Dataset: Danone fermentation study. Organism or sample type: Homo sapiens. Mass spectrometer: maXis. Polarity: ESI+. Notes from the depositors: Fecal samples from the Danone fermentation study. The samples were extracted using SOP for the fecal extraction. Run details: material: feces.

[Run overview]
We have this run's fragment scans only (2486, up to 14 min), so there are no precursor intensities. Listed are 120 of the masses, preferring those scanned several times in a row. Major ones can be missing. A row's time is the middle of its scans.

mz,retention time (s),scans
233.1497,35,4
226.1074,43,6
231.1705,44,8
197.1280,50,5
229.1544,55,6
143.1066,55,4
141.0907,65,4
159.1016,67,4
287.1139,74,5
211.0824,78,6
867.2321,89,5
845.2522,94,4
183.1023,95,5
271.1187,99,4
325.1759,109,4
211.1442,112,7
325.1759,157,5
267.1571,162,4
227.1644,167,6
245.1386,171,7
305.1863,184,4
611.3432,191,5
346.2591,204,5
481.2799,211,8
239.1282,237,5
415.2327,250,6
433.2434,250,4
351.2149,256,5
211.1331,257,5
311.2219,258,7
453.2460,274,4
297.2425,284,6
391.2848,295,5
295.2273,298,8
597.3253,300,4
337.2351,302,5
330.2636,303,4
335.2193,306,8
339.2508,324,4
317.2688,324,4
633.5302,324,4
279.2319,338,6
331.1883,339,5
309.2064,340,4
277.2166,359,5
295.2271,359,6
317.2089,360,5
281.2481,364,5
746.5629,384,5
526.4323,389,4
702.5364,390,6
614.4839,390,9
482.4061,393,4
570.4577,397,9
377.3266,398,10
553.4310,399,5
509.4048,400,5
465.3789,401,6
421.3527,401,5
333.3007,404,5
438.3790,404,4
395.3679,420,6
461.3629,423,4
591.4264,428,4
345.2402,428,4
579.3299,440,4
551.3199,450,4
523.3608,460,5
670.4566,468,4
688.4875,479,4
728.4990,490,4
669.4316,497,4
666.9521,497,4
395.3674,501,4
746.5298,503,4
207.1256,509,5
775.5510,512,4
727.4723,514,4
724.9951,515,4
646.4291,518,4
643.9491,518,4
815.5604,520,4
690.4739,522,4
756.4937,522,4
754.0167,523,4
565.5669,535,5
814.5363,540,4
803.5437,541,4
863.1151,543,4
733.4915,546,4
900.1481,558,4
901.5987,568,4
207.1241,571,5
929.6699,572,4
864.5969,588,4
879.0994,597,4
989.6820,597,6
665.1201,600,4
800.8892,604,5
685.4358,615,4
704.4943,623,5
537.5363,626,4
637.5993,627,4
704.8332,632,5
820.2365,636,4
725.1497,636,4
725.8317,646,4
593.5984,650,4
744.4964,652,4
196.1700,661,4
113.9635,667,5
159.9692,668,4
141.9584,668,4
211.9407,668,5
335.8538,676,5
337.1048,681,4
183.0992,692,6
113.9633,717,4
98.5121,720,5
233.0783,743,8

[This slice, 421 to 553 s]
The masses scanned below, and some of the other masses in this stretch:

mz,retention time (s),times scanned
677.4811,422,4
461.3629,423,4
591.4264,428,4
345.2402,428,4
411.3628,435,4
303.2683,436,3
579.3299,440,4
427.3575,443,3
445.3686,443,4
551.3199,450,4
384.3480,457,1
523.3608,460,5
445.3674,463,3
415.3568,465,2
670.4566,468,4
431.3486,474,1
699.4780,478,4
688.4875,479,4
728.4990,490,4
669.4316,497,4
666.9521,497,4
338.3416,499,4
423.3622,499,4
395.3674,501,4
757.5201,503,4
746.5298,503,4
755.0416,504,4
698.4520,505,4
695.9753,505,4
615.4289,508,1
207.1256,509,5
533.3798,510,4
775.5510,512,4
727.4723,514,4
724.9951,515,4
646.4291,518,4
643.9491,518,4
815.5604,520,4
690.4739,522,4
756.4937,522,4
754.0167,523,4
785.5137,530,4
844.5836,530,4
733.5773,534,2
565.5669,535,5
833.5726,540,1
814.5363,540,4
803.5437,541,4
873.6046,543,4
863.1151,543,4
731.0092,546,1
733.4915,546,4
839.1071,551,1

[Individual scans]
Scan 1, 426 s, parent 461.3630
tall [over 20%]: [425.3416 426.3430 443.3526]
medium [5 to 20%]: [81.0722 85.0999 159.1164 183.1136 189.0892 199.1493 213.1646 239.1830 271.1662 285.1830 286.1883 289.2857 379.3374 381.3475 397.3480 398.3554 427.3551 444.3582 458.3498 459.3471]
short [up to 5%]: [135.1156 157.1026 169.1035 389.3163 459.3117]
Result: Composition C29H49O4+; not identified further.
Peaks: 443.3526 C29H47O3+; 425.3416 C29H45O2+; 397.3480 C28H45O+; 379.3374 C28H43+; 213.1646 C16H21+; 159.1164 C12H15+

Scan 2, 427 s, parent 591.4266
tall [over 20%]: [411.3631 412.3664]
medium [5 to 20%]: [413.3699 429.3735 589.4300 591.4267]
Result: C35H59O7+; most likely C35H58O7 as [M+H]+. No structure assigned.
Possible structures for C35H58O7 [M+H]+ (probability): CCC(CCC(C)C1CCC2C3C(=O)C=C4CC(OC5OC(CO)C(O)C(O)C5O)CCC4(C)C3CCC12C)C(C)C, p=0.47; none of these, p=0.53
Peaks: 591.4267 C35H59O7+ precursor; 429.3735 C29H49O2+; 411.3631 C29H47O+

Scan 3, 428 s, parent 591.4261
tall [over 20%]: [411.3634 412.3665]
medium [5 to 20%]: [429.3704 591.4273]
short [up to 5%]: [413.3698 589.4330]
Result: C35H59O7+; most likely C35H58O7 as [M+H]+. No structure assigned.
Possible structures for C35H58O7 [M+H]+ (probability): CCC(CCC(C)C1CCC2C3C(=O)C=C4CC(OC5OC(CO)C(O)C(O)C5O)CCC4(C)C3CCC12C)C(C)C, p=0.47; none of these, p=0.53
Peaks: 591.4273 C35H59O7+ precursor; 429.3704 C29H49O2+; 411.3634 C29H47O+

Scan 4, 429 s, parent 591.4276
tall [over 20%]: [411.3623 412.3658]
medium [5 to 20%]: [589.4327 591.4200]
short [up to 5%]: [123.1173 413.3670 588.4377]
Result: C35H59O7+; most likely C35H58O7 as [M+H]+. No structure assigned.
Possible structures for C35H58O7 [M+H]+ (probability): CCC(CCC(C)C1CCC2C3C(=O)C=C4CC(OC5OC(CO)C(O)C(O)C5O)CCC4(C)C3CCC12C)C(C)C, p=0.47; none of these, p=0.53
Peaks: 591.4200 C35H59O7+ precursor; 411.3623 C29H47O+

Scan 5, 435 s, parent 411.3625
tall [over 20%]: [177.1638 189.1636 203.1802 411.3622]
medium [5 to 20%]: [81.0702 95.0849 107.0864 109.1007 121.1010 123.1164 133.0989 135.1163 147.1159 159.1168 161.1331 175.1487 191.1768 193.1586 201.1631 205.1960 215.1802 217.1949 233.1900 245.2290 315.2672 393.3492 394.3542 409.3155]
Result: C29H47O+; most likely C29H46O as [M+H]+. No structure assigned. Likely class: Prenol lipids.
Possible structures for C29H46O [M+H]+ (probability): CC1(C)CCC2CCC3(C)C(=CCC4C5(C)CCC(=O)C(C)(C)C5CCC43C)C2C1, p=0.29; CC1CCC2(C)CCC3(C)C(=CCC4C5(C)CCC(=O)C(C)C5CCC43C)C2C1C, p=0.03; none of these, p=0.68
Peaks: 411.3622 C29H47O+ precursor; 393.3492 C29H45+; 315.2672 C22H35O+; 233.1900 C16H25O+; 217.1949 C16H25+; 215.1802 C16H23+; 205.1960 C15H25+; 203.1802 C15H23+; 201.1631 C15H21+; 193.1586 C13H21O+; 189.1636 C14H21+; 177.1638 C13H21+; 175.1487 C13H19+; 161.1331 C12H17+; 159.1168 C12H15+; 147.1159 C11H15+; 135.1163 C10H15+; 123.1164 C9H15+; 121.1010 C9H13+; 109.1007 C8H13+; 107.0864 C8H11+; 95.0849 C7H11+; 81.0702 C6H9+

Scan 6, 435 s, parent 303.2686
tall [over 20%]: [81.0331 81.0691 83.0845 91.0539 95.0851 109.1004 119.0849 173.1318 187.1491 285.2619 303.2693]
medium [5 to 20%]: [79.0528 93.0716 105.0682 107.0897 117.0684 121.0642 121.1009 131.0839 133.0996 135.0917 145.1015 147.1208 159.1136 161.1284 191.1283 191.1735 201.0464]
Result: Composition C21H35O+; not identified further.
Peaks: 303.2693 C21H35O+ precursor; 187.1491 C14H19+; 173.1318 C13H17+; 145.1015 C11H13+; 121.1009 C9H13+; 121.0642 C8H9O+; 119.0849 C9H11+; 109.1004 C8H13+; 95.0851 C7H11+; 91.0539 C7H7+; 83.0845 C6H11+; 81.0691 C6H9+; 81.0331 C5H5O+

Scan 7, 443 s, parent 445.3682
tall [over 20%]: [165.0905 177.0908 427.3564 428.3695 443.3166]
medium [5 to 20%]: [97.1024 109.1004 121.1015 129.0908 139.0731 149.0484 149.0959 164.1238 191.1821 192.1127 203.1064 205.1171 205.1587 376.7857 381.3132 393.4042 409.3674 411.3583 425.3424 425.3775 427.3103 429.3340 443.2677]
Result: Composition C29H49O3+; not identified further. Likely class: Prenol lipids.
Peaks: 429.3340 C28H45O3+; 427.3564 C29H47O2+; 381.3132 C27H41O+; 205.1587 C14H21O+; 203.1064 C13H15O2+; 177.0908 C11H13O2+; 165.0905 C10H13O2+; 149.0959 C10H13O+; 129.0908 C7H13O2+; 121.1015 C9H13+; 109.1004 C8H13+

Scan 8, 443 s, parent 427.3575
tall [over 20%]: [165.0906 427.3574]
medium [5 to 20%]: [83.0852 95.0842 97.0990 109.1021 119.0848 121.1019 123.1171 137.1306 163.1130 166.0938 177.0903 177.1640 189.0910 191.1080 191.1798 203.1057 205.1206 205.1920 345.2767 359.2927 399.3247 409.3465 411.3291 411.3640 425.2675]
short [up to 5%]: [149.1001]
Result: Composition C29H47O2+; not identified further. Likely class: Prenol lipids.
Peaks: 427.3574 C29H47O2+ precursor; 409.3465 C29H45O+; 399.3247 C27H43O2+; 359.2927 C24H39O2+; 345.2767 C23H37O2+; 203.1057 C13H15O2+; 191.1798 C14H23+; 189.0910 C12H13O2+; 177.1640 C13H21+; 177.0903 C11H13O2+; 165.0906 C10H13O2+; 123.1171 C9H15+; 121.1019 C9H13+; 119.0848 C9H11+; 83.0852 C6H11+

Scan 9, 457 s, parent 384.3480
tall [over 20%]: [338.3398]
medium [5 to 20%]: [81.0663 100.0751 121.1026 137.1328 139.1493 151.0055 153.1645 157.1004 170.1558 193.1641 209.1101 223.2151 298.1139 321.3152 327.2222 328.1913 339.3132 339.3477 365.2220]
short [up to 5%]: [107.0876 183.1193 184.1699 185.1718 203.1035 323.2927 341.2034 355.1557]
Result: Composition C23H46NO3+; not identified further. Likely class: Carboxylic acids and derivatives.
Peaks: 338.3398 C22H44NO+; 323.2927 C21H39O2+; 321.3152 C22H41O+; 184.1699 C11H22NO+; 157.1004 C12H13+; 153.1645 C11H21+; 137.1328 C10H17+; 100.0751 C5H10NO+

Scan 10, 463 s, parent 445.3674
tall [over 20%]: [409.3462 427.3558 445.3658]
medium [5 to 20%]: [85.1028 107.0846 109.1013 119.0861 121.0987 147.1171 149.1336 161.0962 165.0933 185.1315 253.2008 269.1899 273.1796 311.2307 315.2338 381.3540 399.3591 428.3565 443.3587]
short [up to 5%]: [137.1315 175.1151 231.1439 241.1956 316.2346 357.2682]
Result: Composition C29H49O3+; not identified further.
Peaks: 427.3558 C29H47O2+; 409.3462 C29H45O+; 241.1956 C18H25+; 185.1315 C14H17+; 161.0962 C11H13O+; 147.1171 C11H15+; 137.1315 C10H17+; 119.0861 C9H11+; 109.1013 C8H13+; 107.0846 C8H11+

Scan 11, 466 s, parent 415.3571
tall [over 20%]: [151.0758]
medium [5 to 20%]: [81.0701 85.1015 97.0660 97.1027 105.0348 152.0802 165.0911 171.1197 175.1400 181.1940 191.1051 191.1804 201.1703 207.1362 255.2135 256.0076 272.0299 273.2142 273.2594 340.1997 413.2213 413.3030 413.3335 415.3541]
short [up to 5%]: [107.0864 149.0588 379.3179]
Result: Composition C28H47O2+; not identified further. Likely class: Prenol lipids.
Possible structures for C28H46O2 [M+H]+ (probability): dehydro-gamma-tocopherol, Cc1c(O)cc2c(c1C)OC(C)(CCCC(C)CCCC(C)CCCC(C)C)C=C2, p=0.14; CC(=CCCC(C)CCCC1(C)CCc2cc(O)c(C)c(C)c2O1)CCCC(C)C, p=0.11; CC(C)=CCCC(C)CCCC(C)CCCC1(C)CCc2cc(O)c(C)c(C)c2O1, p=0.11; CC(=CCC1=C(C)C(=O)C=C(C)C1=O)CCCC(C)CCCC(C)CCCC(C)C, p=0.09; CC(=CCCC1(C)CCc2cc(O)c(C)c(C)c2O1)CCCC(C)CCCC(C)C, p=0.09; none of these, p=0.46
Peaks: 415.3541 C28H47O2+ precursor; 191.1804 C14H23+; 181.1940 C13H25+; 165.0911 C10H13O2+; 151.0758 C9H11O2+; 149.0588 C9H9O2+; 107.0864 C8H11+; 85.1015 C6H13+; 81.0701 C6H9+

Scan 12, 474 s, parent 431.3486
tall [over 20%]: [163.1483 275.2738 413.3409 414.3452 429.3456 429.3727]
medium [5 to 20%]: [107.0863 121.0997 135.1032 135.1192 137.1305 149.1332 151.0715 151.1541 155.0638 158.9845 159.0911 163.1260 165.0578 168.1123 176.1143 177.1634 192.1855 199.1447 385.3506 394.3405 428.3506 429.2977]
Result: Fragments with one fitting formula: 168.1123 C8H14N3O+, 163.1483 C12H19+, 159.0911 C10H11N2+, 149.1332 C11H17+, 107.0863 C8H11+.

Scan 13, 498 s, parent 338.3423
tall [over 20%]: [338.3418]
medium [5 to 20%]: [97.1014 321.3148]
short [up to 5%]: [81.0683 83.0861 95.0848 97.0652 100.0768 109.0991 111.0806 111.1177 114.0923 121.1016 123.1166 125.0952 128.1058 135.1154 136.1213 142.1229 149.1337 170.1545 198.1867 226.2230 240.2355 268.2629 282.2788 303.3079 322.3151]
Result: C22H44NO+; most likely C22H43NO as [M+H]+. No structure assigned. Likely class: Fatty Acyls.
Peaks: 338.3418 C22H44NO+ precursor; 321.3148 C22H41O+; 282.2788 C18H36NO+; 268.2629 C17H34NO+; 170.1545 C10H20NO+; 142.1229 C8H16NO+; 125.0952 C8H13O+; 123.1166 C9H15+; 121.1016 C9H13+; 111.1177 C8H15+; 111.0806 C7H11O+; 97.1014 C7H13+; 97.0652 C6H9O+; 95.0848 C7H11+; 83.0861 C6H11+

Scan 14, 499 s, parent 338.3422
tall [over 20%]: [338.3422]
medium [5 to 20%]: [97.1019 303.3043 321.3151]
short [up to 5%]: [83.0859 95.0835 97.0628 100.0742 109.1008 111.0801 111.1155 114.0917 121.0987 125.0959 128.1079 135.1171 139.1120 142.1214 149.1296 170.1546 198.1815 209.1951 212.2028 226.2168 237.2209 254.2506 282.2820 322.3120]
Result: C22H44NO+; most likely C22H43NO as [M+H]+. No structure assigned. Likely class: Fatty Acyls.
Peaks: 338.3422 C22H44NO+ precursor; 322.3120 C21H40NO+; 321.3151 C22H41O+; 303.3043 C22H39+; 237.2209 C16H29O+; 226.2168 C14H28NO+; 170.1546 C10H20NO+; 139.1120 C9H15O+; 135.1171 C10H15+; 128.1079 C7H14NO+; 125.0959 C8H13O+; 114.0917 C6H12NO+; 111.0801 C7H11O+; 109.1008 C8H13+; 97.1019 C7H13+; 83.0859 C6H11+

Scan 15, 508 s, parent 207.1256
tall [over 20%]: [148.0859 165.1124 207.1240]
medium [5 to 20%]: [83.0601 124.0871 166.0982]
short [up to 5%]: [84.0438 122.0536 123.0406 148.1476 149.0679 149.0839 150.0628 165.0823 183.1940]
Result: Composition C10H15N4O+; not identified further.
Peaks: 207.1240 C10H15N4O+ precursor; 166.0982 C8H12N3O+; 165.1124 C8H13N4+; 148.0859 C8H10N3+; 124.0871 C6H10N3+; 84.0438 C4H6NO+; 83.0601 C4H7N2+

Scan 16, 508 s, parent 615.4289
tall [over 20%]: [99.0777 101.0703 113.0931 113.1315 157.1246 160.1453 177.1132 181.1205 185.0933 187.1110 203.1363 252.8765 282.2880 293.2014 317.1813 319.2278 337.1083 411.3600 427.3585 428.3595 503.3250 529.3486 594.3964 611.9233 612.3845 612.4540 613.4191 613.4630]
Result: Fragments with one fitting formula: 113.1315 C8H17+, 101.0703 C4H9N2O+.

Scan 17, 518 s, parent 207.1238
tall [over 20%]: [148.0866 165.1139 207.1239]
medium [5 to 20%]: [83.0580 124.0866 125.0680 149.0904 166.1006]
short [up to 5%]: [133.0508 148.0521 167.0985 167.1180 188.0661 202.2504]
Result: C10H15N4O+; most likely C10H14N4O as [M+H]+. No structure assigned.
Peaks: 207.1239 C10H15N4O+ precursor; 165.1139 C8H13N4+; 148.0866 C8H10N3+; 124.0866 C6H10N3+

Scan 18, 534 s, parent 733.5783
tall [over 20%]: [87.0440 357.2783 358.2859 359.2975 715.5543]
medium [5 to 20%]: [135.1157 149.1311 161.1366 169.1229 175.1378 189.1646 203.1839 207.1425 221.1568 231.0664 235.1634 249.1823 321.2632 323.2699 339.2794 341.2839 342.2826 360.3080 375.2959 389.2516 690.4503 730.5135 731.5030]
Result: Composition C48H77O5+; not identified further.
Possible structures for C48H76O5 [M+H]+ (probability): CCC=CCC=CCC=CCC=CCC=CCCCCCCCC(=O)OC1CCC2(C)C(CCC3C2CC(O)C2(C)C(C(C)CCC(=O)O)CCC32)C1, p=0.38; none of these, p=0.62
Peaks: 358.2859 C24H38O2+•; 357.2783 C24H37O2+; 341.2839 C24H37O+; 321.2632 C17H37O5+; 189.1646 C14H21+; 169.1229 C10H17O2+; 87.0440 C4H7O2+

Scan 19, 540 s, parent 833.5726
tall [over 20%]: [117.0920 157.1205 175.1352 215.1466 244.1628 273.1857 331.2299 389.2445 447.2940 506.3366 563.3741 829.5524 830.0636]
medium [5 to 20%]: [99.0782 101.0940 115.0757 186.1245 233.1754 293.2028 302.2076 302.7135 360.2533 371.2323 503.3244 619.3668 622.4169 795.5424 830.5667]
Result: Fragments with one fitting formula: 115.0757 C6H11O2+.

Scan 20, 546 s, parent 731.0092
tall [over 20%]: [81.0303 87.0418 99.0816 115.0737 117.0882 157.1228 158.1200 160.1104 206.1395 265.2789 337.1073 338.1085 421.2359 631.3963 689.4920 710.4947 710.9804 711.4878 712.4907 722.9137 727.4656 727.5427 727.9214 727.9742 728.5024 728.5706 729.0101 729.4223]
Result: Fragments with one fitting formula: 157.1228 C9H17O2+.

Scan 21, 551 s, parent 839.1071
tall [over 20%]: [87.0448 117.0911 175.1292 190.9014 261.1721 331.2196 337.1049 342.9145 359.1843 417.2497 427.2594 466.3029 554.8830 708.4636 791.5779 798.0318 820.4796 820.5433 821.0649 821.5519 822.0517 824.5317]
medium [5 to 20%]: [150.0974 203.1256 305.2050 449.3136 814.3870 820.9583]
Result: Fragments with one fitting formula: 117.0911 C6H13O2+, 87.0448 C4H7O2+.

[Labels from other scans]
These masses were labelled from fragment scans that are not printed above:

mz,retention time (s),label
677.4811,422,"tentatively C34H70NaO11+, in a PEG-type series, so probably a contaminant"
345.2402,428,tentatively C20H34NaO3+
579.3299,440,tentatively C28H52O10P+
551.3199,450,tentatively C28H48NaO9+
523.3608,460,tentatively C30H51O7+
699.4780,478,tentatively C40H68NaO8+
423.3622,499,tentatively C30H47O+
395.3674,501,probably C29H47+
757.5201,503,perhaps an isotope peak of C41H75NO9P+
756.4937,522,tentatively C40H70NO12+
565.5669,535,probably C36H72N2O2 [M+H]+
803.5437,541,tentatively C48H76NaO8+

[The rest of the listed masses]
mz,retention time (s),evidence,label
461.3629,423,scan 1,C29H49O4+
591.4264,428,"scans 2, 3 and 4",probably C35H58O7 [M+H]+
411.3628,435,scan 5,probably C29H46O [M+H]+
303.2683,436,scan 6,C21H35O+
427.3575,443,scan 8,C29H47O2+
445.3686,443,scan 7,C29H49O3+
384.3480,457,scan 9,C23H46NO3+
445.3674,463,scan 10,C29H49O3+
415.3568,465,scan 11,C28H47O2+
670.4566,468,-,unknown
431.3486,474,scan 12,unknown
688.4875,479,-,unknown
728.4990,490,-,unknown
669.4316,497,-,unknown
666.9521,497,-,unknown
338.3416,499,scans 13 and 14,probably C22H43NO [M+H]+
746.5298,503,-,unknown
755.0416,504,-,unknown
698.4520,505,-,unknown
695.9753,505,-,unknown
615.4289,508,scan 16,unknown
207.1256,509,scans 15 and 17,probably C10H14N4O [M+H]+
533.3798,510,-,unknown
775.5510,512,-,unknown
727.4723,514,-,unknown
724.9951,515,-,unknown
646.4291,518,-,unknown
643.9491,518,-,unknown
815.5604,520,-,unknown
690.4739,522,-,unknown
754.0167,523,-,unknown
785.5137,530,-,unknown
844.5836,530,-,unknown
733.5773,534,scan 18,C48H77O5+
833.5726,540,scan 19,unknown
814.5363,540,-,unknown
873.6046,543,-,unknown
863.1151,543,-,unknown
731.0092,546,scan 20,unknown
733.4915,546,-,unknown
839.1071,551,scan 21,unknown